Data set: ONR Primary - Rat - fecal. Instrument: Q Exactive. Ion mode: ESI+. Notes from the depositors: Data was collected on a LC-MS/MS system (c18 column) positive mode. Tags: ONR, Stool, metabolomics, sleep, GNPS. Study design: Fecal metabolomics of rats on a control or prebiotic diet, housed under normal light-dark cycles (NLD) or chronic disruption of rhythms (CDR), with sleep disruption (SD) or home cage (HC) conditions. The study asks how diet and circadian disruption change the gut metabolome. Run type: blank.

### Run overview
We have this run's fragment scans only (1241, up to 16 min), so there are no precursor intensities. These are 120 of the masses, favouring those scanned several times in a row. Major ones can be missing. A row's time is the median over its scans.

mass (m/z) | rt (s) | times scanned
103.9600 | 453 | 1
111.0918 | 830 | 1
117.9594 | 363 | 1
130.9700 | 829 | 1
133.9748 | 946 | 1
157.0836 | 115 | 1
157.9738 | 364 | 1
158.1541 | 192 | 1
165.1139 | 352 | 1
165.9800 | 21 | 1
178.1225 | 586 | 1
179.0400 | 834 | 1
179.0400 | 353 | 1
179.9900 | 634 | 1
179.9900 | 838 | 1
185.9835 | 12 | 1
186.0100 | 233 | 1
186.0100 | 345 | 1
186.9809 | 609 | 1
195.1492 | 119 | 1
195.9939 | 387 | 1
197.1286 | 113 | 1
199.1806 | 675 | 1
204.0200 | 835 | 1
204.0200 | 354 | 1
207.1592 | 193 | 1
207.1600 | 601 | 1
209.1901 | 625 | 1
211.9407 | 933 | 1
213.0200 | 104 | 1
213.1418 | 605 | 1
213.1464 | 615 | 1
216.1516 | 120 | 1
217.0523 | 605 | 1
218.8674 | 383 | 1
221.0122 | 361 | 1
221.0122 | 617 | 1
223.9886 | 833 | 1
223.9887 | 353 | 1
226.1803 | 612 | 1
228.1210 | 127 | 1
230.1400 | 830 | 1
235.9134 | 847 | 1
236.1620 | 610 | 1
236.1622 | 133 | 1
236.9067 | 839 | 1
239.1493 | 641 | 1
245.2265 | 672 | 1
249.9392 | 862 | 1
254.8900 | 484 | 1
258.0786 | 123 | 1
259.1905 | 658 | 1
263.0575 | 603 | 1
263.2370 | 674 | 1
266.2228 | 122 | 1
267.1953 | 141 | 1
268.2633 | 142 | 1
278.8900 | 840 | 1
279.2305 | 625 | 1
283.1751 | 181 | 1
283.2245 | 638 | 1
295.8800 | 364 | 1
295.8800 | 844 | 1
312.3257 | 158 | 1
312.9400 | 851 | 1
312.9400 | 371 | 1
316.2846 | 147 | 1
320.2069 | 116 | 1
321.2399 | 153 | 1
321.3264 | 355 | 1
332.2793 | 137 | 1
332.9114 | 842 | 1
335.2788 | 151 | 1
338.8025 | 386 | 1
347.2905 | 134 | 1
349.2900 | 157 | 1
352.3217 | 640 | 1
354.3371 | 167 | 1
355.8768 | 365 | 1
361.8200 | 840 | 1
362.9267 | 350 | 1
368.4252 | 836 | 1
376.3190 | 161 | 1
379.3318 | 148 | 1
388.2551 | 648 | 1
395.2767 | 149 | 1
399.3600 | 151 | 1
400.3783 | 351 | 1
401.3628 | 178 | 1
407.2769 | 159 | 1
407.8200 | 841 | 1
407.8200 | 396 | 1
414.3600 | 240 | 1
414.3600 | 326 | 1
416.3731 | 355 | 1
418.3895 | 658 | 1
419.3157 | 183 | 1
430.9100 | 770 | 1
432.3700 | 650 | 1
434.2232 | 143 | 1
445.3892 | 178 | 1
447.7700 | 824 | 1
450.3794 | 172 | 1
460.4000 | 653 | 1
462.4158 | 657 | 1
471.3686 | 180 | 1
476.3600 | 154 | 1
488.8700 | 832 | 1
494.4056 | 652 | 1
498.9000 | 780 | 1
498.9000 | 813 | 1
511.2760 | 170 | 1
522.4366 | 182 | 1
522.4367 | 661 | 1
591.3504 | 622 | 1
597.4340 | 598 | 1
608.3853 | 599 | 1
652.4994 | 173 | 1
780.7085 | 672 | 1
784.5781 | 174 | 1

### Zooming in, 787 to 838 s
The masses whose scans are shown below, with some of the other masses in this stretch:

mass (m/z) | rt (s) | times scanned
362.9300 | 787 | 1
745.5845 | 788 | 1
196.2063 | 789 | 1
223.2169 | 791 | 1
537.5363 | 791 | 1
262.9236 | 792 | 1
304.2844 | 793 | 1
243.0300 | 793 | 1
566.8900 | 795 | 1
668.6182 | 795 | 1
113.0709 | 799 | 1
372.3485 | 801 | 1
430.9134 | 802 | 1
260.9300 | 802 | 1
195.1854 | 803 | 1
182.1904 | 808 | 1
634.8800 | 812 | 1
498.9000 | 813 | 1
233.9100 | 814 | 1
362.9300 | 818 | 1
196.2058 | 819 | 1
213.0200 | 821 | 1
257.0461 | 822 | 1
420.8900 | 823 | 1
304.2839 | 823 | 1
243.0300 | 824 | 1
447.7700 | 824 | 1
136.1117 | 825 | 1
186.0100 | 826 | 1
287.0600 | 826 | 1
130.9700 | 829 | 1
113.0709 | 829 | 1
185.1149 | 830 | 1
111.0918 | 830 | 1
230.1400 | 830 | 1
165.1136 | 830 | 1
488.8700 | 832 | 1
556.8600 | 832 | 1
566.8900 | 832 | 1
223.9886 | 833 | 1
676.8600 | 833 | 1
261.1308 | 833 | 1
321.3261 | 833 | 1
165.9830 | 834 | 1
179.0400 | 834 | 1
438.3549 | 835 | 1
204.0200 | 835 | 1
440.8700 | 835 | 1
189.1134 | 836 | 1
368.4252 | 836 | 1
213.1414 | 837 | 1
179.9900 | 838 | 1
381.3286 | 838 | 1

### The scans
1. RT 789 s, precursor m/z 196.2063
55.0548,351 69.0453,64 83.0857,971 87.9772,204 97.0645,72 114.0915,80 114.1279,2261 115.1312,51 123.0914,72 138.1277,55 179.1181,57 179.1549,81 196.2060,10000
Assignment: Likely N,N-Dicyclohexylmethylamine, CN(C1CCCCC1)C1CCCCC1 or a close isomer (C13H25N, [M+H]+). Likely class: Organonitrogen compounds.
Peaks: 55.0548 C4H7+; 83.0857 C6H11+; 114.1279 C7H16N+; 196.2060 C13H26N+ (precursor)
Chance of each structure for C13H25N [M+H]+: N,N-Dicyclohexylmethylamine, CN(C1CCCCC1)C1CCCCC1, p=0.30; N-hept-6-enylcyclohexanamine, C=CCCCCCNC1CCCCC1, p=0.07; not listed, p=0.63

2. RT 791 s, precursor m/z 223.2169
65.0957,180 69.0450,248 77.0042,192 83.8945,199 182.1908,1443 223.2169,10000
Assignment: Ion formula C14H27N2+; adduct and structure open.
Peaks: 69.0450 C3H5N2+; 182.1908 C12H24N+; 223.2169 C14H27N2+ (precursor)

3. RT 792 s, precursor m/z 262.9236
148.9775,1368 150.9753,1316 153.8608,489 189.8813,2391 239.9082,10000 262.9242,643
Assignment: Likely inorganic or metal-containing ion.

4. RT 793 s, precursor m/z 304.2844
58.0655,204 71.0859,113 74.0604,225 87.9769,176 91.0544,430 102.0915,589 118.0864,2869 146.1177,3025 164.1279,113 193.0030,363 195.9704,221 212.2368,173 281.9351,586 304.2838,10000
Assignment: C17H38NO3+; most likely C17H37NO3 as [M+H]+. No structure assigned.
Peaks: 58.0655 C3H8N+; 74.0604 C3H8NO+; 91.0544 C7H7+; 102.0915 C5H12NO+; 118.0864 C5H12NO2+; 146.1177 C7H16NO2+; 212.2368 C14H30N+; 304.2838 C17H38NO3+ (precursor)
Chance of each structure for C17H37NO3 [M+H]+: 2-[3-decoxypropyl(2-hydroxyethyl)amino]ethanol, CCCCCCCCCCOCCCN(CCO)CCO, p=0.19; 2-[2-hydroxyethyl-[3-(8-methylnonoxy)propyl]amino]ethanol, CC(C)CCCCCCCOCCCN(CCO)CCO, p=0.09; not listed, p=0.72

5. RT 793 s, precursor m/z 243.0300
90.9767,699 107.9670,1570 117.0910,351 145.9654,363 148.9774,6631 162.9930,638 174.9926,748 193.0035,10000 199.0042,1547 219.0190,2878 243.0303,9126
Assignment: Likely metal adduct ion.

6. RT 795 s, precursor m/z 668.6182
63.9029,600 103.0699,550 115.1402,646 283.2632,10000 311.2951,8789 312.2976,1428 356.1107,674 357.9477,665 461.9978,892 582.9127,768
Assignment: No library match. Ranked ion formulas (unconfirmed): C41H82NO5+ 0.50.

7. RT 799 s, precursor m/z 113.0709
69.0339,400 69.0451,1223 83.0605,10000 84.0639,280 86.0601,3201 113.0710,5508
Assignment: C5H9N2O+; most likely C5H8N2O as [M+H]+. No structure assigned.
Peaks: 69.0451 C3H5N2+; 83.0605 C4H7N2+; 86.0601 C4H8NO+; 113.0710 C5H9N2O+ (precursor)

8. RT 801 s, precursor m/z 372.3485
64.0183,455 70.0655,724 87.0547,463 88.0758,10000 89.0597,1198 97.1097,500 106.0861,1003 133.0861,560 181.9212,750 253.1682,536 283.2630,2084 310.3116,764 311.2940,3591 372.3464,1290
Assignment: C22H46NO3+; most likely C22H45NO3 as [M+H]+. No structure assigned. Likely class: Fatty Acyls.
Peaks: 64.0183 C4H2N+; 70.0655 C4H8N+; 88.0758 C4H10NO+; 106.0861 C4H12NO2+; 283.2630 C18H35O2+; 310.3116 C20H40NO+; 311.2940 C20H39O2+; 372.3464 C22H46NO3+ (precursor)
Chance of each structure for C22H45NO3 [M+H]+: N,N-bis(2-hydroxyethyl)octadecanamide, CCCCCCCCCCCCCCCCCC(=O)N(CCO)CCO, p=0.28; 2-(2-hydroxyethylamino)ethyl octadecanoate, CCCCCCCCCCCCCCCCCC(=O)OCCNCCO, p=0.24; not listed, p=0.48

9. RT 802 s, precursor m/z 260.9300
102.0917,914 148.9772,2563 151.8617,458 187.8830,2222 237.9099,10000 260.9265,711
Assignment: Likely inorganic or metal-containing ion.

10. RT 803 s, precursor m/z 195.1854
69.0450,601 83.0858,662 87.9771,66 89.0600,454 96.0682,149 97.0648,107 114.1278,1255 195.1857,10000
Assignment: Ion formula C12H23N2+; adduct and structure open.
Peaks: 69.0450 C3H5N2+; 83.0858 C6H11+; 114.1278 C7H16N+; 195.1857 C12H23N2+ (precursor)

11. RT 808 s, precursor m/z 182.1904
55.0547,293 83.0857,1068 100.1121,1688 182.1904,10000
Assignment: Ion formula C12H24N+; adduct and structure open.
Peaks: 55.0547 C4H7+; 83.0857 C6H11+; 100.1121 C6H14N+; 182.1904 C12H24N+ (precursor)

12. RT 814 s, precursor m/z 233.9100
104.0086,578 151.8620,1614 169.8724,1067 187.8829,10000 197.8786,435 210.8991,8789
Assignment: Likely inorganic or metal-containing ion.

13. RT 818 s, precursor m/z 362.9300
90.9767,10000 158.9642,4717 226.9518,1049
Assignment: Likely salt cluster ion.

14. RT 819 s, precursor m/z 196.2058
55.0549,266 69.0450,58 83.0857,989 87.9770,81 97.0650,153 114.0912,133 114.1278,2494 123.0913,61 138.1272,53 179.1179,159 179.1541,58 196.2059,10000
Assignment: Likely N,N-Dicyclohexylmethylamine, CN(C1CCCCC1)C1CCCCC1 or a close isomer (C13H25N, [M+H]+). Likely class: Organonitrogen compounds.
Peaks: 55.0549 C4H7+; 83.0857 C6H11+; 114.1278 C7H16N+; 196.2059 C13H26N+ (precursor)
Chance of each structure for C13H25N [M+H]+: N,N-Dicyclohexylmethylamine, CN(C1CCCCC1)C1CCCCC1, p=0.30; N-hept-6-enylcyclohexanamine, C=CCCCCCNC1CCCCC1, p=0.07; not listed, p=0.63

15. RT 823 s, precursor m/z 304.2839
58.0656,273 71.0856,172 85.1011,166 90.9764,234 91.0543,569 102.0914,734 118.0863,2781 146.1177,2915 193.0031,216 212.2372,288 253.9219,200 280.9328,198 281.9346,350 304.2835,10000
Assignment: C17H38NO3+; most likely C17H37NO3 as [M+H]+. No structure assigned.
Peaks: 58.0656 C3H8N+; 71.0856 C5H11+; 85.1011 C6H13+; 91.0543 C7H7+; 102.0914 C5H12NO+; 118.0863 C5H12NO2+; 146.1177 C7H16NO2+; 212.2372 C14H30N+; 304.2835 C17H38NO3+ (precursor)
Chance of each structure for C17H37NO3 [M+H]+: 2-[3-decoxypropyl(2-hydroxyethyl)amino]ethanol, CCCCCCCCCCOCCCN(CCO)CCO, p=0.19; 2-[2-hydroxyethyl-[3-(8-methylnonoxy)propyl]amino]ethanol, CC(C)CCCCCCCOCCCN(CCO)CCO, p=0.09; not listed, p=0.72

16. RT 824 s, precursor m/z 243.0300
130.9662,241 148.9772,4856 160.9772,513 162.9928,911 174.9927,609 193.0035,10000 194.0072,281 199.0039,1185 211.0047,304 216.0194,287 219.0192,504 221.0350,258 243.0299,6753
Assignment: Likely metal adduct ion.

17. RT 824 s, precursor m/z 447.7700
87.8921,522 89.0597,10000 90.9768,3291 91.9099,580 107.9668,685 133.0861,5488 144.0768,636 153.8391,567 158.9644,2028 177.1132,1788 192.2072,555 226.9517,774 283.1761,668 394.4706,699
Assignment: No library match. No formula scored well. By mass alone: 144.0768 C5H10N3O2+, 133.0861 C6H13O3+, 89.0597 C4H9O2+. Possible markers: 133.0861 (polyethylene glycol unit), 89.0597 (polyethylene glycol unit).

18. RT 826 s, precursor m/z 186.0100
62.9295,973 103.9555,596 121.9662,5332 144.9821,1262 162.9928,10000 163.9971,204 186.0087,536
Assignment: Likely inorganic or metal-containing ion.

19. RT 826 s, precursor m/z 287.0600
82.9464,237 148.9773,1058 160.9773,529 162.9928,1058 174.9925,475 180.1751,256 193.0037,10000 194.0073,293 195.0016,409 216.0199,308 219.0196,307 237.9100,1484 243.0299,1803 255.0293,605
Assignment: Reads as iron adduct ion (FeC14H17NO2+).

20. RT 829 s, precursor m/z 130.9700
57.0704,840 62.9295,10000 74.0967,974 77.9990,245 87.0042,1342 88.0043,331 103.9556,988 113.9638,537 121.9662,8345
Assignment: Likely inorganic or metal-containing ion.

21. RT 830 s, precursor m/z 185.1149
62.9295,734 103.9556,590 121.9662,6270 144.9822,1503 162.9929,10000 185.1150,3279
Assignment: Likely inorganic or metal-containing ion. A better scan would help confirm this.

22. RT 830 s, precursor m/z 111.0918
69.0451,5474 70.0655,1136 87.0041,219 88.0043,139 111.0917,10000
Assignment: Ion formula C6H11N2+; adduct and structure open. A better scan would help confirm this.
Peaks: 69.0451 C3H5N2+; 70.0655 C4H8N+; 111.0917 C6H11N2+ (precursor)

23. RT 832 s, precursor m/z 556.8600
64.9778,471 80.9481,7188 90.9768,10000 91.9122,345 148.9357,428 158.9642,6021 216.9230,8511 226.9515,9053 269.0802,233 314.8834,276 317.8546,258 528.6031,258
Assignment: Likely inorganic or metal-containing ion.

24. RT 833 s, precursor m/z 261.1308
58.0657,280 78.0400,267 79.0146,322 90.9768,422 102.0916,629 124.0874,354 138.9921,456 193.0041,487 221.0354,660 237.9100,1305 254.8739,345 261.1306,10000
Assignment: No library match. No formula scored well. By mass alone: 102.0916 C5H12NO+, 58.0657 C3H8N+.

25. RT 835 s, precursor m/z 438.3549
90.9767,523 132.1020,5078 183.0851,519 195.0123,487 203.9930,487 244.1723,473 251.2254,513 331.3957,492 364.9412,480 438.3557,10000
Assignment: Tentatively CCCCCCCCCCCCCCCCCC(=O)OCCN(CCO)CCO or a related isomer (C24H49NO4, [M+Na]+).
Peaks: 132.1020 C6H14NO2+; 438.3557 C24H49NNaO4+ (precursor)

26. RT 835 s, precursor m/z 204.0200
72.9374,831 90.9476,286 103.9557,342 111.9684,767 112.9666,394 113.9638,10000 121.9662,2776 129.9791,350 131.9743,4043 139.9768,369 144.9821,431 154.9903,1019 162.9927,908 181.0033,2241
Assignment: Likely inorganic or metal-containing ion.

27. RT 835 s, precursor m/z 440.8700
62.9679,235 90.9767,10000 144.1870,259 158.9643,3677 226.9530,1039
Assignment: Likely inorganic or metal-containing ion.

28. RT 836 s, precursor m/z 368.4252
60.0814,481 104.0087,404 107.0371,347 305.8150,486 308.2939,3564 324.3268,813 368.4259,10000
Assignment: Best ion formula, uncertain: C25H54N+.

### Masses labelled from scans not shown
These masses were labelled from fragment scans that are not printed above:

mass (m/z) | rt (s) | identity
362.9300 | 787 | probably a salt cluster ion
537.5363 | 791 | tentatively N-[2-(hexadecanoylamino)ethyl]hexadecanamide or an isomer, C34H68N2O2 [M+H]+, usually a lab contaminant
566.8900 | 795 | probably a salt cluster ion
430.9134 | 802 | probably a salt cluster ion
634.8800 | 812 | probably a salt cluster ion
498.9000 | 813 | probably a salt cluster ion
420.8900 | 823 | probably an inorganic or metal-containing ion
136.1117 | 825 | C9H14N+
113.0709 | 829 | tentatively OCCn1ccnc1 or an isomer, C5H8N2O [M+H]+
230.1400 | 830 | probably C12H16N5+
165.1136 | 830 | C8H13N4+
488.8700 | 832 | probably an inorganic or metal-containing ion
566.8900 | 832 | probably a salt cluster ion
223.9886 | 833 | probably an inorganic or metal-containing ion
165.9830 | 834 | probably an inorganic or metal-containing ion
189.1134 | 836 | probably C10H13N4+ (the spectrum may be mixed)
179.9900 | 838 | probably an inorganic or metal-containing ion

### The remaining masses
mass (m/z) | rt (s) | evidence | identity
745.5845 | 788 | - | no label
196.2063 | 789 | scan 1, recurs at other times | likely N,N-Dicyclohexylmethylamine or an isomer, C13H25N [M+H]+, usually a lab contaminant (perhaps background, or a peak's tail)
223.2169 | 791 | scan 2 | C14H27N2+
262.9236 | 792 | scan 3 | probably an inorganic or metal-containing ion
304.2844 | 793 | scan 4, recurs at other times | probably C17H37NO3 [M+H]+ (perhaps background, or a peak's tail)
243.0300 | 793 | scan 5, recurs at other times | probably a metal adduct ion (perhaps background, or a peak's tail)
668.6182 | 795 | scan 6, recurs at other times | no label (perhaps background, or a peak's tail)
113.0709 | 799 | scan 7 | probably C5H8N2O [M+H]+
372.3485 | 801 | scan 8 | probably C22H45NO3 [M+H]+
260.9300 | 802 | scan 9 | probably an inorganic or metal-containing ion
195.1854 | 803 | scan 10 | C12H23N2+
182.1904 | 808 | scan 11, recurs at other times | C12H24N+ (perhaps background, or a peak's tail)
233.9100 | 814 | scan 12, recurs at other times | probably an inorganic or metal-containing ion (perhaps background, or a peak's tail)
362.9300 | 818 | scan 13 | probably a salt cluster ion
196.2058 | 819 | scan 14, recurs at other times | likely N,N-Dicyclohexylmethylamine or an isomer, C13H25N [M+H]+, usually a lab contaminant (perhaps background, or a peak's tail)
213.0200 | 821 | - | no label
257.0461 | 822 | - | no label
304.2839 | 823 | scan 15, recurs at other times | probably C17H37NO3 [M+H]+ (perhaps background, or a peak's tail)
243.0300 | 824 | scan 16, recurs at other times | probably a metal adduct ion (perhaps background, or a peak's tail)
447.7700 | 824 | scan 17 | no label
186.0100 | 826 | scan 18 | probably an inorganic or metal-containing ion
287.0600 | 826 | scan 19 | probably an iron adduct ion
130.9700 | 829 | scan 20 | probably an inorganic or metal-containing ion
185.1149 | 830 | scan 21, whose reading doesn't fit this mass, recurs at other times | no label (perhaps background, or a peak's tail)
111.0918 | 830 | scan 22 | probably C6H11N2+
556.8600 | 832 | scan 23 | probably an inorganic or metal-containing ion
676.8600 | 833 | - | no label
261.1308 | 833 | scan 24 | no label
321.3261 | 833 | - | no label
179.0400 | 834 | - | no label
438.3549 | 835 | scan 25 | tentatively CCCCCCCCCCCCCCCCCC(=O)OCCN(CCO)CCO or an isomer, C24H49NO4 [M+Na]+, usually a lab contaminant
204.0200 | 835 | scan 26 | probably an inorganic or metal-containing ion
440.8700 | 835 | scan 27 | probably an inorganic or metal-containing ion
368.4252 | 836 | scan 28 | tentatively C25H54N+
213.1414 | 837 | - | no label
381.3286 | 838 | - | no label